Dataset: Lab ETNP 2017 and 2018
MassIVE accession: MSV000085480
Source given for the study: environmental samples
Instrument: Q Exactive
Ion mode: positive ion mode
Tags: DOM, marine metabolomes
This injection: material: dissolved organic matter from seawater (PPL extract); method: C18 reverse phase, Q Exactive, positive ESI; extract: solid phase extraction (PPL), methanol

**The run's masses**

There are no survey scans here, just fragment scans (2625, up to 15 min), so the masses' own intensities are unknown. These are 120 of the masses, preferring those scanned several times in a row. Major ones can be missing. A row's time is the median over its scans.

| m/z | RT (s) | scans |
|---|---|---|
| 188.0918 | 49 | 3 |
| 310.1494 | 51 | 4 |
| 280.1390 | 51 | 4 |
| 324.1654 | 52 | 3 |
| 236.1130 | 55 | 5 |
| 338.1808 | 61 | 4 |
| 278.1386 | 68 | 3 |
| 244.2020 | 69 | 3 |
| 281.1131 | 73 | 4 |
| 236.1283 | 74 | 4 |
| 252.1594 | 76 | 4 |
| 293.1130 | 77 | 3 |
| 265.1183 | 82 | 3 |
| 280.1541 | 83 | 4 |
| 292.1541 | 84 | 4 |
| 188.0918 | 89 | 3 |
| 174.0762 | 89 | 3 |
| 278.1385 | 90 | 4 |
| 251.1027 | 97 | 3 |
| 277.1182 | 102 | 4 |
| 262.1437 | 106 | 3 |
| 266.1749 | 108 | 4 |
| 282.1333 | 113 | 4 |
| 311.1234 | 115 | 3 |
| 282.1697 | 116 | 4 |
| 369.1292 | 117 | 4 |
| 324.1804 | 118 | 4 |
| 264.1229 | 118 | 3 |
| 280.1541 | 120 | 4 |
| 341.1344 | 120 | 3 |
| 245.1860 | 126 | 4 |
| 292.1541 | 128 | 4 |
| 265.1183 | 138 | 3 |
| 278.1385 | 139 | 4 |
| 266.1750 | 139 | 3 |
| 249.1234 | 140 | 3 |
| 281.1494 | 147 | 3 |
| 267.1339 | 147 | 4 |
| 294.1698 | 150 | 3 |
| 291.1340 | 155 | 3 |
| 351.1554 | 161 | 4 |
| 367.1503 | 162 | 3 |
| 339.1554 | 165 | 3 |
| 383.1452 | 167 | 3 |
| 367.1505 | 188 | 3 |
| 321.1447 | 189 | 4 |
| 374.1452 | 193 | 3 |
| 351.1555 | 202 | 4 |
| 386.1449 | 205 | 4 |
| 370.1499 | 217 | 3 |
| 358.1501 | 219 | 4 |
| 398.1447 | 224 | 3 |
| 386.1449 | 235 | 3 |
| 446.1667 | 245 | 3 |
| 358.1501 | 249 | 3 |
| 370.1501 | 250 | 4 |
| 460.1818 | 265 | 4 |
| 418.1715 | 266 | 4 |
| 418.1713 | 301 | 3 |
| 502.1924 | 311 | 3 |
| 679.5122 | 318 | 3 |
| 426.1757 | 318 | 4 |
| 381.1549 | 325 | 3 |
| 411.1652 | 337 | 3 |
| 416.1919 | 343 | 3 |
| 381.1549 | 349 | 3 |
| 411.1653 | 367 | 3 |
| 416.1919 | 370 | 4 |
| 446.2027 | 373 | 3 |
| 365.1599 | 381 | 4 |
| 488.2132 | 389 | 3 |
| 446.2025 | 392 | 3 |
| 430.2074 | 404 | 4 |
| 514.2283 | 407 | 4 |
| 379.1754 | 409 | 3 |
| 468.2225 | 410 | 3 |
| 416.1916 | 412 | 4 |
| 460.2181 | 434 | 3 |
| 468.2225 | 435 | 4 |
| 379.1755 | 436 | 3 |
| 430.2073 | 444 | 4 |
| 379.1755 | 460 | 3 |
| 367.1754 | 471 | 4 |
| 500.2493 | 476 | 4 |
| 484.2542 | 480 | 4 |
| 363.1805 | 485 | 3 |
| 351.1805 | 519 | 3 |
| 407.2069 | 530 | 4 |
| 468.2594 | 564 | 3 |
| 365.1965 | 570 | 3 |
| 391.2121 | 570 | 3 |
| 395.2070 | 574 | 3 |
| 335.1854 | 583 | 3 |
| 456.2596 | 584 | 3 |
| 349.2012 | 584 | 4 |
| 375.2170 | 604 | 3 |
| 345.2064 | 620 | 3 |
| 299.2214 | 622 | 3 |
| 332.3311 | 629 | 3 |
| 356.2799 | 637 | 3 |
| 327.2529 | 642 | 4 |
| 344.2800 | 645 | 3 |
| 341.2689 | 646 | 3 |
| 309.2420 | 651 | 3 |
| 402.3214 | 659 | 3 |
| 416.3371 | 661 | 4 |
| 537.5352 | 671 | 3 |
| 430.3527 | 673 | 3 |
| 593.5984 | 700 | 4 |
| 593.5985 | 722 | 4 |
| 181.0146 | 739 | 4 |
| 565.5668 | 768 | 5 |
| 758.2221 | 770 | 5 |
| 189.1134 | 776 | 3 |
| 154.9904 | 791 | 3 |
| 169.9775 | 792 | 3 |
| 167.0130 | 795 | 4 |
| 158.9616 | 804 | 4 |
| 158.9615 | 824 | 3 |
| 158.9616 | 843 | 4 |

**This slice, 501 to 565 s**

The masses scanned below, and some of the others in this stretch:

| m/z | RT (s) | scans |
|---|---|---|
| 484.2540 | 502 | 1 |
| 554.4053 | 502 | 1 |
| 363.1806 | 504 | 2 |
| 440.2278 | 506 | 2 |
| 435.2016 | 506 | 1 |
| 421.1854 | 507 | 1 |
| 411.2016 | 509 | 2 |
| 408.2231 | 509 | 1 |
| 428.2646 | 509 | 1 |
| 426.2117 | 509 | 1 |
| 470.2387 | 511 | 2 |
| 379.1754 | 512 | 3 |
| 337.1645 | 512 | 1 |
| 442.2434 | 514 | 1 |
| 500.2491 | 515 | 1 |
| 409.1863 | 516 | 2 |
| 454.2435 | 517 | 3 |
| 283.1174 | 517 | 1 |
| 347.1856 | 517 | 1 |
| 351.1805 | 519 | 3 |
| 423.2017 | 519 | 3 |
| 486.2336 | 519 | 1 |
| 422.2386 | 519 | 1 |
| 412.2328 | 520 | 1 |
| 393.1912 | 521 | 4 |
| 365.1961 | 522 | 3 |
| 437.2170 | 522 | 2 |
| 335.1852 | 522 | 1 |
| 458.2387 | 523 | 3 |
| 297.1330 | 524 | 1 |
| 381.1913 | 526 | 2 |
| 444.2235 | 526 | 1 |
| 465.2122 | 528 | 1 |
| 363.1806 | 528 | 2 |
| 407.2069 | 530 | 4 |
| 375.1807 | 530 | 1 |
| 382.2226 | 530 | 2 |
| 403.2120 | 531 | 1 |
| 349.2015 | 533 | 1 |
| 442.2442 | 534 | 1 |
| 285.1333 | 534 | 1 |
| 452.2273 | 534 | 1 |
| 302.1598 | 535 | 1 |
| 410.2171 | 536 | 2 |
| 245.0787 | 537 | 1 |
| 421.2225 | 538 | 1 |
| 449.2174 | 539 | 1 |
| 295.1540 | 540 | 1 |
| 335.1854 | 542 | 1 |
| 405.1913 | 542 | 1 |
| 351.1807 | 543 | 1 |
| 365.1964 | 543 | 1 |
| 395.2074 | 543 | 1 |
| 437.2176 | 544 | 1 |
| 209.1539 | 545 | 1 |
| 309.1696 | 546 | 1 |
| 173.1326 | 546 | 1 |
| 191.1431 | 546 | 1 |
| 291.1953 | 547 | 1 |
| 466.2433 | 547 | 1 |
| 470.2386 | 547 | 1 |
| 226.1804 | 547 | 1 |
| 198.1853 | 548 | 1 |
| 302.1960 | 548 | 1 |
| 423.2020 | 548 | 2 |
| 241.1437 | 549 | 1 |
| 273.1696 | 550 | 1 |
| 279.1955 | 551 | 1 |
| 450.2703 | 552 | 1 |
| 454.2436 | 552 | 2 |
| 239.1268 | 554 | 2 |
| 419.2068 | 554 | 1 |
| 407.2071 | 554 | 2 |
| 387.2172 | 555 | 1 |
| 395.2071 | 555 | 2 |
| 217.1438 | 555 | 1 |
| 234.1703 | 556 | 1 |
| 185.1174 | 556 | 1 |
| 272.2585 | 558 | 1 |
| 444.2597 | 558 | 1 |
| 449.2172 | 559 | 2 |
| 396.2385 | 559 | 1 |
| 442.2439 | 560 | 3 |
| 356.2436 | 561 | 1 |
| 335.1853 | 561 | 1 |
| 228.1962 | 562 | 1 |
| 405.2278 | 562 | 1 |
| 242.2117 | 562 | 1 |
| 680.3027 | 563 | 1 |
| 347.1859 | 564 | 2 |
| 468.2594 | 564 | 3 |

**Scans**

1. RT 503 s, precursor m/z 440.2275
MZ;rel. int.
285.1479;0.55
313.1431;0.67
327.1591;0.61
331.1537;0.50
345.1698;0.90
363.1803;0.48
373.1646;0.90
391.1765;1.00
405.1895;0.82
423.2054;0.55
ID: C22H34NO8+; most likely C22H30O8 as [M+NH4]+. No structure assigned. Confidence 0.95.
Assigned peaks:
  405.1895 C22H29O7+
  373.1646 C21H25O6+
  363.1803 C20H27O6+
  345.1698 C20H25O5+
  331.1537 C19H23O5+
  327.1591 C20H23O4+
  313.1431 C19H21O4+

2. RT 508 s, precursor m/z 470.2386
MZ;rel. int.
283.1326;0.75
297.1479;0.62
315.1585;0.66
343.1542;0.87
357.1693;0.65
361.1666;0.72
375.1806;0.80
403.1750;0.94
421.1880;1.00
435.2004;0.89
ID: Ion formula C23H36NO9+; adduct and structure open. Confidence 0.99.
Assigned peaks:
  435.2004 C23H31O8+
  403.1750 C22H27O7+
  375.1806 C21H27O6+
  357.1693 C21H25O5+
  343.1542 C20H23O5+

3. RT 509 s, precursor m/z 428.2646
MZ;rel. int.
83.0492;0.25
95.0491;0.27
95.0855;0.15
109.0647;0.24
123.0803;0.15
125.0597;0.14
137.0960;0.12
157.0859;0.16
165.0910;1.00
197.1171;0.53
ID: C22H38NO7+; most likely C22H37NO7 as [M+H]+. No structure assigned. Confidence 0.88.
Assigned peaks:
  197.1171 C11H17O3+
  165.0910 C10H13O2+
  157.0859 C8H13O3+
  137.0960 C9H13O+
  125.0597 C7H9O2+
  123.0803 C8H11O+
  109.0647 C7H9O+
  95.0855 C7H11+
  95.0491 C6H7O+
  83.0492 C5H7O+

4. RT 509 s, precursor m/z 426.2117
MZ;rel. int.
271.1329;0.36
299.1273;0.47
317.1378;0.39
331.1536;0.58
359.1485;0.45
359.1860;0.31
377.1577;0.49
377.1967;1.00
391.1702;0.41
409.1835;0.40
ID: C21H32NO8+; most likely C21H28O8 as [M+NH4]+. No structure assigned. Confidence 0.97.
Assigned peaks:
  359.1485 C20H23O6+
  331.1536 C19H23O5+
  317.1378 C18H21O5+
  299.1273 C18H19O4+

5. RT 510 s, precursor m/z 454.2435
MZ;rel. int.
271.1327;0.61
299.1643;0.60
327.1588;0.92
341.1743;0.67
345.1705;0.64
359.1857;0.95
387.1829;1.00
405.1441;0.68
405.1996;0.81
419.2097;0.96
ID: Ion formula C23H36NO8+; adduct and structure open.

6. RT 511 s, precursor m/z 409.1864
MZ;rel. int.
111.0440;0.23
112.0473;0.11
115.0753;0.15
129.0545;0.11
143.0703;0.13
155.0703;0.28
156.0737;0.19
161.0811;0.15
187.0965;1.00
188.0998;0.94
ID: Best ion formula, uncertain: C21H29O8+. Confidence 0.56.
Assigned peaks:
  187.0965 C9H15O4+
  161.0811 C7H13O4+
  155.0703 C8H11O3+
  143.0703 C7H11O3+
  129.0545 C6H9O3+
  115.0753 C6H11O2+
  111.0440 C6H7O2+

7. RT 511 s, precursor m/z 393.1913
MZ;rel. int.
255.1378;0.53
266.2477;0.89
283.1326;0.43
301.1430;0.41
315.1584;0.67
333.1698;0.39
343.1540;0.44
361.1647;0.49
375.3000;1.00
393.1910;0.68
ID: C21H29O7+; most likely C21H28O7 as [M+H]+. No structure assigned. Confidence 0.79.
Assigned peaks:
  393.1910 C21H29O7+ precursor
  361.1647 C20H25O6+
  343.1540 C20H23O5+
  333.1698 C19H25O5+
  315.1584 C19H23O4+
  301.1430 C18H21O4+
  283.1326 C18H19O3+
  255.1378 C17H19O2+

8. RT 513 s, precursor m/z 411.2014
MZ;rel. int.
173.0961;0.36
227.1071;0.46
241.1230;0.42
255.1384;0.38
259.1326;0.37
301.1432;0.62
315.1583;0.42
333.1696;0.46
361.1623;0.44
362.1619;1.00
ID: C21H31O8+; most likely C21H30O8 as [M+H]+. No structure assigned. Confidence 0.85.
Assigned peaks:
  333.1696 C19H25O5+
  315.1583 C19H23O4+
  301.1432 C18H21O4+
  259.1326 C16H19O3+
  173.0961 C12H13O+

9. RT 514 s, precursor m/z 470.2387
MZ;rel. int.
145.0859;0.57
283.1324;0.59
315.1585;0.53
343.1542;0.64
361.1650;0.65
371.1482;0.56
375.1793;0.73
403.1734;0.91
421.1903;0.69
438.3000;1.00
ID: Ion formula C23H36NO9+; adduct and structure open. Confidence 1.00.
Assigned peaks:
  375.1793 C21H27O6+
  371.1482 C21H23O6+
  361.1650 C20H25O6+
  343.1542 C20H23O5+
  145.0859 C7H13O3+

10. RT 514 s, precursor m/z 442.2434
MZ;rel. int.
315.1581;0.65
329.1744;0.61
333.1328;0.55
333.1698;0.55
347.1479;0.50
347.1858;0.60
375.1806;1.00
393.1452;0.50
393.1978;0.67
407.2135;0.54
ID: C22H36NO8+; most likely C22H32O8 as [M+NH4]+. No structure assigned.

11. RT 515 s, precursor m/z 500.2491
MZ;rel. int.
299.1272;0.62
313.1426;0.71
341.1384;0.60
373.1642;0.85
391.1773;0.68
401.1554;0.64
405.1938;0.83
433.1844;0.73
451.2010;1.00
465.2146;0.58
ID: C24H38NO10+; most likely C24H34O10 as [M+NH4]+. No structure assigned. A better scan would help confirm this. Confidence 0.92.
Assigned peaks:
  433.1844 C23H29O8+
  373.1642 C21H25O6+

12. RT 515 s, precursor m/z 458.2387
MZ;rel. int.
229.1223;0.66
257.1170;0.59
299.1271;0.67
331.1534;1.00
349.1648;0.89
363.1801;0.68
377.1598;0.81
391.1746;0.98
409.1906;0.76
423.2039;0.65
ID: C22H36NO9+; most likely C22H32O9 as [M+NH4]+. No structure assigned. Confidence 0.87.
Assigned peaks:
  391.1746 C21H27O7+
  377.1598 C20H25O7+
  363.1801 C20H27O6+
  349.1648 C19H25O6+
  331.1534 C19H23O5+
  229.1223 C15H17O2+

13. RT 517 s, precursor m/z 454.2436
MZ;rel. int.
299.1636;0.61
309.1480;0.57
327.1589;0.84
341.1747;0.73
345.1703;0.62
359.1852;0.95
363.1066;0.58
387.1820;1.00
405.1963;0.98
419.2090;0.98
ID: C23H36NO8+; most likely C23H32O8 as [M+NH4]+. No structure assigned.

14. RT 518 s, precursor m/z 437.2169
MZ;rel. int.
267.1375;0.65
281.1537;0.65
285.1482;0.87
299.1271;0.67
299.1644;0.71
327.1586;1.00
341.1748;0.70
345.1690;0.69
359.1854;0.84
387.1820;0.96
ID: C23H33O8+; most likely C23H32O8 as [M+H]+. No structure assigned. Confidence 0.83.
Assigned peaks:
  359.1854 C21H27O5+
  345.1690 C20H25O5+
  341.1748 C21H25O4+
  327.1586 C20H23O4+
  299.1644 C19H23O3+
  285.1482 C18H21O3+

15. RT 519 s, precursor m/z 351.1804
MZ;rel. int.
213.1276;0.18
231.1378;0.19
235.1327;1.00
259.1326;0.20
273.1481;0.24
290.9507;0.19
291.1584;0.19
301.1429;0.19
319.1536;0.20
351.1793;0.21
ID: Ion formula C19H27O6+; adduct and structure open. A better scan would help confirm this. Confidence 0.98.
Assigned peaks:
  351.1793 C19H27O6+ precursor
  319.1536 C18H23O5+
  301.1429 C18H21O4+
  291.1584 C17H23O4+
  273.1481 C17H21O3+
  259.1326 C16H19O3+
  235.1327 C14H19O3+
  231.1378 C15H19O2+
  213.1276 C15H17O+

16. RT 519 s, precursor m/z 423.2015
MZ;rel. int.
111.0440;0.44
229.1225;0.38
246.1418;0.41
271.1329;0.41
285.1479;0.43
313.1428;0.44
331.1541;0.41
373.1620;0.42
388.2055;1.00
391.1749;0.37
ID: Precursor loses CH4O to 391.1749. Low-mass fragments fit 111.0440 C6H7O2+.

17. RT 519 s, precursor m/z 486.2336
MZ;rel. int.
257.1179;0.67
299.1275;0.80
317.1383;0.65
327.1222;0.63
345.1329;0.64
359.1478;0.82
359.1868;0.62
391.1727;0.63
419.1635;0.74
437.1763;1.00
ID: Best ion formula, uncertain: C23H36NO10+.

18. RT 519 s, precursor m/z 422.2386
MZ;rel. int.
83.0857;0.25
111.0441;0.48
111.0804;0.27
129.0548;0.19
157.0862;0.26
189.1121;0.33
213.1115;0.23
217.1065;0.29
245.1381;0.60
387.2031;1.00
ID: C19H36NO9+; most likely C19H32O9 as [M+NH4]+. No structure assigned. Confidence 0.98.
Assigned peaks:
  245.1381 C12H21O5+
  217.1065 C10H17O5+
  213.1115 C11H17O4+
  189.1121 C9H17O4+
  157.0862 C8H13O3+
  129.0548 C6H9O3+
  111.0804 C7H11O+
  111.0441 C6H7O2+
  83.0857 C6H11+

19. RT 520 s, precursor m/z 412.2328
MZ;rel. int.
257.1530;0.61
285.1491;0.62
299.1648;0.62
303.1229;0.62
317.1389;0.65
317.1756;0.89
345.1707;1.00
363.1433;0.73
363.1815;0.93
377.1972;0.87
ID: Ion formula C21H34NO7+; adduct and structure open.

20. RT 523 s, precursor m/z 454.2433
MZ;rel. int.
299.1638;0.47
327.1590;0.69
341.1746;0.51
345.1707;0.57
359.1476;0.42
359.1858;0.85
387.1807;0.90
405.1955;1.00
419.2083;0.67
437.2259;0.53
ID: Ion formula C23H36NO8+; adduct and structure open. Confidence 1.00.
Assigned peaks:
  387.1807 C22H27O6+
  359.1858 C21H27O5+
  345.1707 C20H25O5+
  341.1746 C21H25O4+
  327.1590 C20H23O4+

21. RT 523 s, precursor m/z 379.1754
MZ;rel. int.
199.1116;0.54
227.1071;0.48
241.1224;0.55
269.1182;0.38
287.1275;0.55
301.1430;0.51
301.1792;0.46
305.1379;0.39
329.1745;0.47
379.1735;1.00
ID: C20H27O7+; most likely C20H26O7 as [M+H]+. No structure assigned. Confidence 0.74.
Assigned peaks:
  379.1735 C20H27O7+ precursor
  305.1379 C17H21O5+
  301.1792 C19H25O3+
  301.1430 C18H21O4+
  287.1275 C17H19O4+
  241.1224 C16H17O2+
  227.1071 C15H15O2+
  199.1116 C14H15O+

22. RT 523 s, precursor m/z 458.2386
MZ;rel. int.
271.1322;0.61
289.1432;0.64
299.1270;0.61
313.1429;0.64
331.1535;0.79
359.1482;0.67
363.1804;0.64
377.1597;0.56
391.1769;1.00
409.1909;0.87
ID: C22H36NO9+; most likely C22H32O9 as [M+NH4]+. No structure assigned. Confidence 0.91.
Assigned peaks:
  377.1597 C20H25O7+
  363.1804 C20H27O6+
  359.1482 C20H23O6+
  331.1535 C19H23O5+
  313.1429 C19H21O4+

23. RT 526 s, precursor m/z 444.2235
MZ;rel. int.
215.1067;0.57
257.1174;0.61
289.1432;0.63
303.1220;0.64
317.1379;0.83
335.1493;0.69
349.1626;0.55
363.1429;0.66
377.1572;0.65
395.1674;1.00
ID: C21H34NO9+; most likely C21H30O9 as [M+NH4]+. No structure assigned. Confidence 0.93.
Assigned peaks:
  363.1429 C19H23O7+
  335.1493 C18H23O6+
  317.1379 C18H21O5+
  215.1067 C14H15O2+

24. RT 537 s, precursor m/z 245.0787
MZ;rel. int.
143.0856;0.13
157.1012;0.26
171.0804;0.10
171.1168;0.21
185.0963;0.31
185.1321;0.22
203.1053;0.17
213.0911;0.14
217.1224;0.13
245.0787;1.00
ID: Best ion formula, uncertain: C12H14NaO4+.

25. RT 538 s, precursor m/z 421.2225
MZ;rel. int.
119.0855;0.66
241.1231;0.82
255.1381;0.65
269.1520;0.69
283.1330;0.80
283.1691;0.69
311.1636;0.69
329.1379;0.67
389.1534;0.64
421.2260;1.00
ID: C23H33O7+; most likely C23H32O7 as [M+H]+. No structure assigned. Confidence 0.78.
Assigned peaks:
  421.2260 C23H33O7+ precursor
  311.1636 C20H23O3+
  283.1691 C19H23O2+
  255.1381 C17H19O2+
  241.1231 C16H17O2+
  119.0855 C9H11+

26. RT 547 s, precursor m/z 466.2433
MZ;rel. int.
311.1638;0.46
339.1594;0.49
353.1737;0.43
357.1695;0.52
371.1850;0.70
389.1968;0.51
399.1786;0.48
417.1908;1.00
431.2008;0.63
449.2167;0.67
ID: C24H36NO8+; most likely C24H32O8 as [M+NH4]+. No structure assigned. Confidence 0.99.
Assigned peaks:
  449.2167 C24H33O8+
  417.1908 C23H29O7+
  389.1968 C22H29O6+
  371.1850 C22H27O5+
  357.1695 C21H25O5+
  353.1737 C22H25O4+
  339.1594 C21H23O4+

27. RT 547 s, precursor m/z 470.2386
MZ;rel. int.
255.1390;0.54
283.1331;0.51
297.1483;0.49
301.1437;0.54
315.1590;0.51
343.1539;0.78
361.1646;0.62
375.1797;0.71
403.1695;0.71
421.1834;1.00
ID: C23H36NO9+; most likely C23H32O9 as [M+NH4]+. No structure assigned. Confidence 0.78.
Assigned peaks:
  375.1797 C21H27O6+
  361.1646 C20H25O6+
  343.1539 C20H23O5+

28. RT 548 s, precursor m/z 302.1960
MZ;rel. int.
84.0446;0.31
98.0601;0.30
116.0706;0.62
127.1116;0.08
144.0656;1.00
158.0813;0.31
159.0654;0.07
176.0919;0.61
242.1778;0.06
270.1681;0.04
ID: [M+H]+ of C15H27NO5: Glu-C10:0, CCCCCCCCCC(=O)NC(CCC(=O)O)C(=O)O, or an isomer much like it. Confidence 0.90. Class: Carboxylic acids and derivatives.
Assigned peaks:
  176.0919 C7H14NO4+
  159.0654 C7H11O4+
  158.0813 C7H12NO3+
  144.0656 C6H10NO3+
  127.1116 C8H15O+
  116.0706 C5H10NO2+
  98.0601 C5H8NO+
  84.0446 C4H6NO+

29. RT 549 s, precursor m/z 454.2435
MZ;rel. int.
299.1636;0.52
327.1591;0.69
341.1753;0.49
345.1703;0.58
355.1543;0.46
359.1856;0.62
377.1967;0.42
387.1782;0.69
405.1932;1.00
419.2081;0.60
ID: No confident match or formula.

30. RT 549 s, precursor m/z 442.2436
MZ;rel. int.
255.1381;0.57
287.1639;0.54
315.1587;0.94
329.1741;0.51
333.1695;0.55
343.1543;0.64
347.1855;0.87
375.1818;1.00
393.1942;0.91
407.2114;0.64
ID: C22H36NO8+; most likely C22H32O8 as [M+NH4]+. No structure assigned. Confidence 0.94.
Assigned peaks:
  347.1855 C20H27O5+
  343.1543 C20H23O5+
  333.1695 C19H25O5+
  329.1741 C20H25O4+
  315.1587 C19H23O4+

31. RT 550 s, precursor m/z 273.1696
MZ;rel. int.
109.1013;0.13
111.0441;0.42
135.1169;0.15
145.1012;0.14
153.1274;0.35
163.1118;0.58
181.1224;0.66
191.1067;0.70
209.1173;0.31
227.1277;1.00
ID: C14H25O5+; most likely C14H24O5 as [M+H]+. No structure assigned. Confidence 1.00.
Assigned peaks:
  227.1277 C12H19O4+
  209.1173 C12H17O3+
  191.1067 C12H15O2+
  181.1224 C11H17O2+
  163.1118 C11H15O+
  153.1274 C10H17O+
  145.1012 C11H13+
  135.1169 C10H15+
  111.0441 C6H7O2+
  109.1013 C8H13+

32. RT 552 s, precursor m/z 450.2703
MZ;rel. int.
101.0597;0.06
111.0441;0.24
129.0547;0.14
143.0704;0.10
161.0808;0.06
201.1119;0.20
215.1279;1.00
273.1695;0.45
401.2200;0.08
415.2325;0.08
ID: C21H40NO9+; most likely C21H36O9 as [M+NH4]+. No structure assigned. Confidence 0.97.
Assigned peaks:
  415.2325 C21H35O8+
  273.1695 C14H25O5+
  215.1279 C11H19O4+
  201.1119 C10H17O4+
  161.0808 C7H13O4+
  143.0704 C7H11O3+
  129.0547 C6H9O3+
  111.0441 C6H7O2+
  101.0597 C5H9O2+

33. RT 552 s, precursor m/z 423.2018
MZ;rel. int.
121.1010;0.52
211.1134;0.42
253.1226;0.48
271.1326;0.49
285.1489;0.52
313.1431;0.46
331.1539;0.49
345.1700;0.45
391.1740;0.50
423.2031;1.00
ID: Best ion formula, uncertain: C22H31O8+. Confidence 0.86.
Assigned peaks:
  423.2031 C22H31O8+ precursor
  391.1740 C21H27O7+
  345.1700 C20H25O5+
  331.1539 C19H23O5+
  313.1431 C19H21O4+
  285.1489 C18H21O3+
  271.1326 C17H19O3+
  121.1010 C9H13+

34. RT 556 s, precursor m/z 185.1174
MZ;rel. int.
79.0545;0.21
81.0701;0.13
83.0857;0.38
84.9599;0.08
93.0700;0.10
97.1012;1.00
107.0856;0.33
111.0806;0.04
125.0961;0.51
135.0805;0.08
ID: Ion formula C10H17O3+; adduct and structure open. Confidence 1.00.
Assigned peaks:
  135.0805 C9H11O+
  125.0961 C8H13O+
  107.0856 C8H11+
  97.1012 C7H13+
  93.0700 C7H9+
  83.0857 C6H11+
  81.0701 C6H9+
  79.0545 C6H7+

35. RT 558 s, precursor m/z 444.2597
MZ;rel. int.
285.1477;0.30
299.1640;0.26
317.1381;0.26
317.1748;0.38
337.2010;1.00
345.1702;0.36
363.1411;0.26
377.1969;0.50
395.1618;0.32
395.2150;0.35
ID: Best ion formula, uncertain: C22H38NO8+. Confidence 0.78.
Assigned peaks:
  377.1969 C21H29O6+
  345.1702 C20H25O5+
  337.2010 C19H29O5+
  317.1748 C19H25O4+
  299.1640 C19H23O3+
Chance of each structure for C22H34O8 [M+NH4]+:
  0.13 COC1OC(OC)C(O)(CCC2(C)C(C)CCC34COC(=O)C3=CC(O)CC42)C1O
  0.87 other

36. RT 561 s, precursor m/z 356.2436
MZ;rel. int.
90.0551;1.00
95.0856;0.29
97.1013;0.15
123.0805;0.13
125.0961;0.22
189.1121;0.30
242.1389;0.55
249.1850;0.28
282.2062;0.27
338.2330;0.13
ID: C19H34NO5+; most likely C19H33NO5 as [M+H]+. No structure assigned. Confidence 0.91. Class: Carboxylic acids and derivatives.
Assigned peaks:
  338.2330 C19H32NO4+
  282.2062 C16H28NO3+
  249.1850 C16H25O2+
  242.1389 C12H20NO4+
  189.1121 C9H17O4+
  125.0961 C8H13O+
  123.0805 C8H11O+
  97.1013 C7H13+
  95.0856 C7H11+
  90.0551 C3H8NO2+

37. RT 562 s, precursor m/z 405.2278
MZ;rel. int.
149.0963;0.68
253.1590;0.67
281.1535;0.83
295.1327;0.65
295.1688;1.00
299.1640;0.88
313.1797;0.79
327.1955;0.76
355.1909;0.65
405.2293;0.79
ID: Ion formula C23H33O6+; adduct and structure open. Confidence 1.00.
Assigned peaks:
  405.2293 C23H33O6+ precursor
  355.1909 C22H27O4+
  327.1955 C21H27O3+
  313.1797 C20H25O3+
  299.1640 C19H23O3+
  295.1688 C20H23O2+
  253.1590 C18H21O+
  149.0963 C10H13O+

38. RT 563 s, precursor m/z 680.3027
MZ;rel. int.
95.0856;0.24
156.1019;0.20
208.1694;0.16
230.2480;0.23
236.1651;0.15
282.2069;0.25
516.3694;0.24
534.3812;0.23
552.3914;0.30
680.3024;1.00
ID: Low-mass fragments fit 156.1019 C8H14NO2+, 95.0856 C7H11+.

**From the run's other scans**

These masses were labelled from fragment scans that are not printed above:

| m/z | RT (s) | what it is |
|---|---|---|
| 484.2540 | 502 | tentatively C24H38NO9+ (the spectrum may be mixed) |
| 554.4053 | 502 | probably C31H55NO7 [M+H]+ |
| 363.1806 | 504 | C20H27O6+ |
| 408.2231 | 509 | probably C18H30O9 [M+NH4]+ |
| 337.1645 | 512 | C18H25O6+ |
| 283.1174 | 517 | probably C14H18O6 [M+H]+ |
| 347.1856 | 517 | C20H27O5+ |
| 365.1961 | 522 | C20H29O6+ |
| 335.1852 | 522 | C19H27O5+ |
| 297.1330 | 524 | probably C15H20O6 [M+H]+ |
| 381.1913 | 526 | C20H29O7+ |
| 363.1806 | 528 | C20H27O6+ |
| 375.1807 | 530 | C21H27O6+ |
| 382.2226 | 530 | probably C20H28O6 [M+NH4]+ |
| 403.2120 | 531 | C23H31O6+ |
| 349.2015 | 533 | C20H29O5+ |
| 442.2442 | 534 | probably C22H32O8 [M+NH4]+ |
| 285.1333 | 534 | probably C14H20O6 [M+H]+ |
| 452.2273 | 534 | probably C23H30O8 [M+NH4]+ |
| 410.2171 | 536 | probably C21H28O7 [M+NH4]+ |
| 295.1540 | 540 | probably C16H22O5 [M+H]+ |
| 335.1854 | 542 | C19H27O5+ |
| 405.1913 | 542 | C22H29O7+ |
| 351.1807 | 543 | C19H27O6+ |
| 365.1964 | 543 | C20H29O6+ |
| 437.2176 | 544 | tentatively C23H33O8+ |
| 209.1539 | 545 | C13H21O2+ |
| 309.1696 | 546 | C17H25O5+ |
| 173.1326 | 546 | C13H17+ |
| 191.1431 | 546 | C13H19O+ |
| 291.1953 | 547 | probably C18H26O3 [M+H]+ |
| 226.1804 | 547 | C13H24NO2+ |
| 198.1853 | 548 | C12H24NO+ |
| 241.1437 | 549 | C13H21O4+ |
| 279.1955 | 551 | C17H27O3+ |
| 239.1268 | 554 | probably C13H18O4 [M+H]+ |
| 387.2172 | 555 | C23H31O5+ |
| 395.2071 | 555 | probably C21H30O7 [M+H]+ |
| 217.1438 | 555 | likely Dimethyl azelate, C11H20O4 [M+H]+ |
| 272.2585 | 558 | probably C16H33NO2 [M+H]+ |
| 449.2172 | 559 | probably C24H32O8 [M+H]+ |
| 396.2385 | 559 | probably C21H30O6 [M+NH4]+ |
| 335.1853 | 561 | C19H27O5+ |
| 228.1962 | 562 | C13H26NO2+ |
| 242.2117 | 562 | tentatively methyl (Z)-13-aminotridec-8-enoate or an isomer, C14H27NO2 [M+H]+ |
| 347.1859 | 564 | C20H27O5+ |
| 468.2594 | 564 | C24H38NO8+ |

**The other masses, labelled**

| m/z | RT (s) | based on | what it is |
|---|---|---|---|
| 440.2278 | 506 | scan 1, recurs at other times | probably C22H30O8 [M+NH4]+ (perhaps background, or a peak's tail) |
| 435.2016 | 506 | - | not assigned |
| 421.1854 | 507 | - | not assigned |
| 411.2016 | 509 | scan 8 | probably C21H30O8 [M+H]+ |
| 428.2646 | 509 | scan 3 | probably C22H37NO7 [M+H]+ |
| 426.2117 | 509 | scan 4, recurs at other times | probably C21H28O8 [M+NH4]+ (perhaps background, or a peak's tail) |
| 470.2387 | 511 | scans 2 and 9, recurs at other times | C23H36NO9+ (perhaps background, or a peak's tail) |
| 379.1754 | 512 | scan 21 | probably C20H26O7 [M+H]+ |
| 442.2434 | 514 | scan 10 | probably C22H32O8 [M+NH4]+ |
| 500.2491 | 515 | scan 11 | probably C24H34O10 [M+NH4]+ |
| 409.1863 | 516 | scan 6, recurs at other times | tentatively C21H29O8+ (perhaps background, or a peak's tail) |
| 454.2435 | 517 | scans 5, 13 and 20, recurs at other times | probably C23H32O8 [M+NH4]+ (perhaps background, or a peak's tail) |
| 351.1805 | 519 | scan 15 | probably C19H27O6+ |
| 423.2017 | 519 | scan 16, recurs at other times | not assigned (perhaps background, or a peak's tail) |
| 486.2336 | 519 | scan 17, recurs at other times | tentatively C23H36NO10+ (perhaps background, or a peak's tail) |
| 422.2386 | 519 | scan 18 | probably C19H32O9 [M+NH4]+ |
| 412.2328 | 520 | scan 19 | probably C21H34NO7+ |
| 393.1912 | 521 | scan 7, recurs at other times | probably C21H28O7 [M+H]+ (perhaps background, or a peak's tail) |
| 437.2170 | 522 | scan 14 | probably C23H32O8 [M+H]+ |
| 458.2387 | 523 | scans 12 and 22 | probably C22H32O9 [M+NH4]+ |
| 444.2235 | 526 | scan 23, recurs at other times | probably C21H30O9 [M+NH4]+ (perhaps background, or a peak's tail) |
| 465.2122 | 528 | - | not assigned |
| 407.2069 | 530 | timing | probably [M+H-H2O]+ of the molecule that gives 442.2442 (C22H32O8) |
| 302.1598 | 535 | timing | probably [M+NH4]+ of the molecule that gives 285.1333 (C14H20O6) |
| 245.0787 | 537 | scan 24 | tentatively C12H14NaO4+ |
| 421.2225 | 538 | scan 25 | probably C23H32O7 [M+H]+ |
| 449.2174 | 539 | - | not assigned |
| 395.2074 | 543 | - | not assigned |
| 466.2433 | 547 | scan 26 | probably C24H32O8 [M+NH4]+ |
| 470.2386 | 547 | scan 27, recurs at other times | probably C23H32O9 [M+NH4]+ (perhaps background, or a peak's tail) |
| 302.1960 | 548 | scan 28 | Glu-C10:0 or an isomer, C15H27NO5 [M+H]+ |
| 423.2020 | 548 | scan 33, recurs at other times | tentatively C22H31O8+ (perhaps background, or a peak's tail) |
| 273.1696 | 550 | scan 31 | probably C14H24O5 [M+H]+ |
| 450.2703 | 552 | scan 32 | probably C21H36O9 [M+NH4]+ |
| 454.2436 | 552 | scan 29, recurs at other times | not assigned (perhaps background, or a peak's tail) |
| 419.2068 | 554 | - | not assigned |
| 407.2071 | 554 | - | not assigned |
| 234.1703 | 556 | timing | probably [M+NH4]+ of the molecule that gives 217.1438 (likely Dimethyl azelate) |
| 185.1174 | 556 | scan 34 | C10H17O3+ |
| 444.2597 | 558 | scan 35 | tentatively C22H38NO8+ |
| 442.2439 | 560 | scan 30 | probably C22H32O8 [M+NH4]+ |
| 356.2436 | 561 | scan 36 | probably C19H33NO5 [M+H]+ |
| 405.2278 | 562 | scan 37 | C23H33O6+ |
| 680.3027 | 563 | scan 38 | not assigned |

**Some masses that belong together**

- At 534 s, 2 masses probably come from one molecule, C22H32O8: 442.2442 [M+NH4]+ and 407.2069 [M+H-H2O]+.
- At 534 s, 2 masses probably come from one molecule, C14H20O6: 285.1333 [M+H]+ and 302.1598 [M+NH4]+.
- At 555 s, 2 masses probably come from one molecule, likely Dimethyl azelate (C11H20O4): 217.1438 [M+H]+ and 234.1703 [M+NH4]+.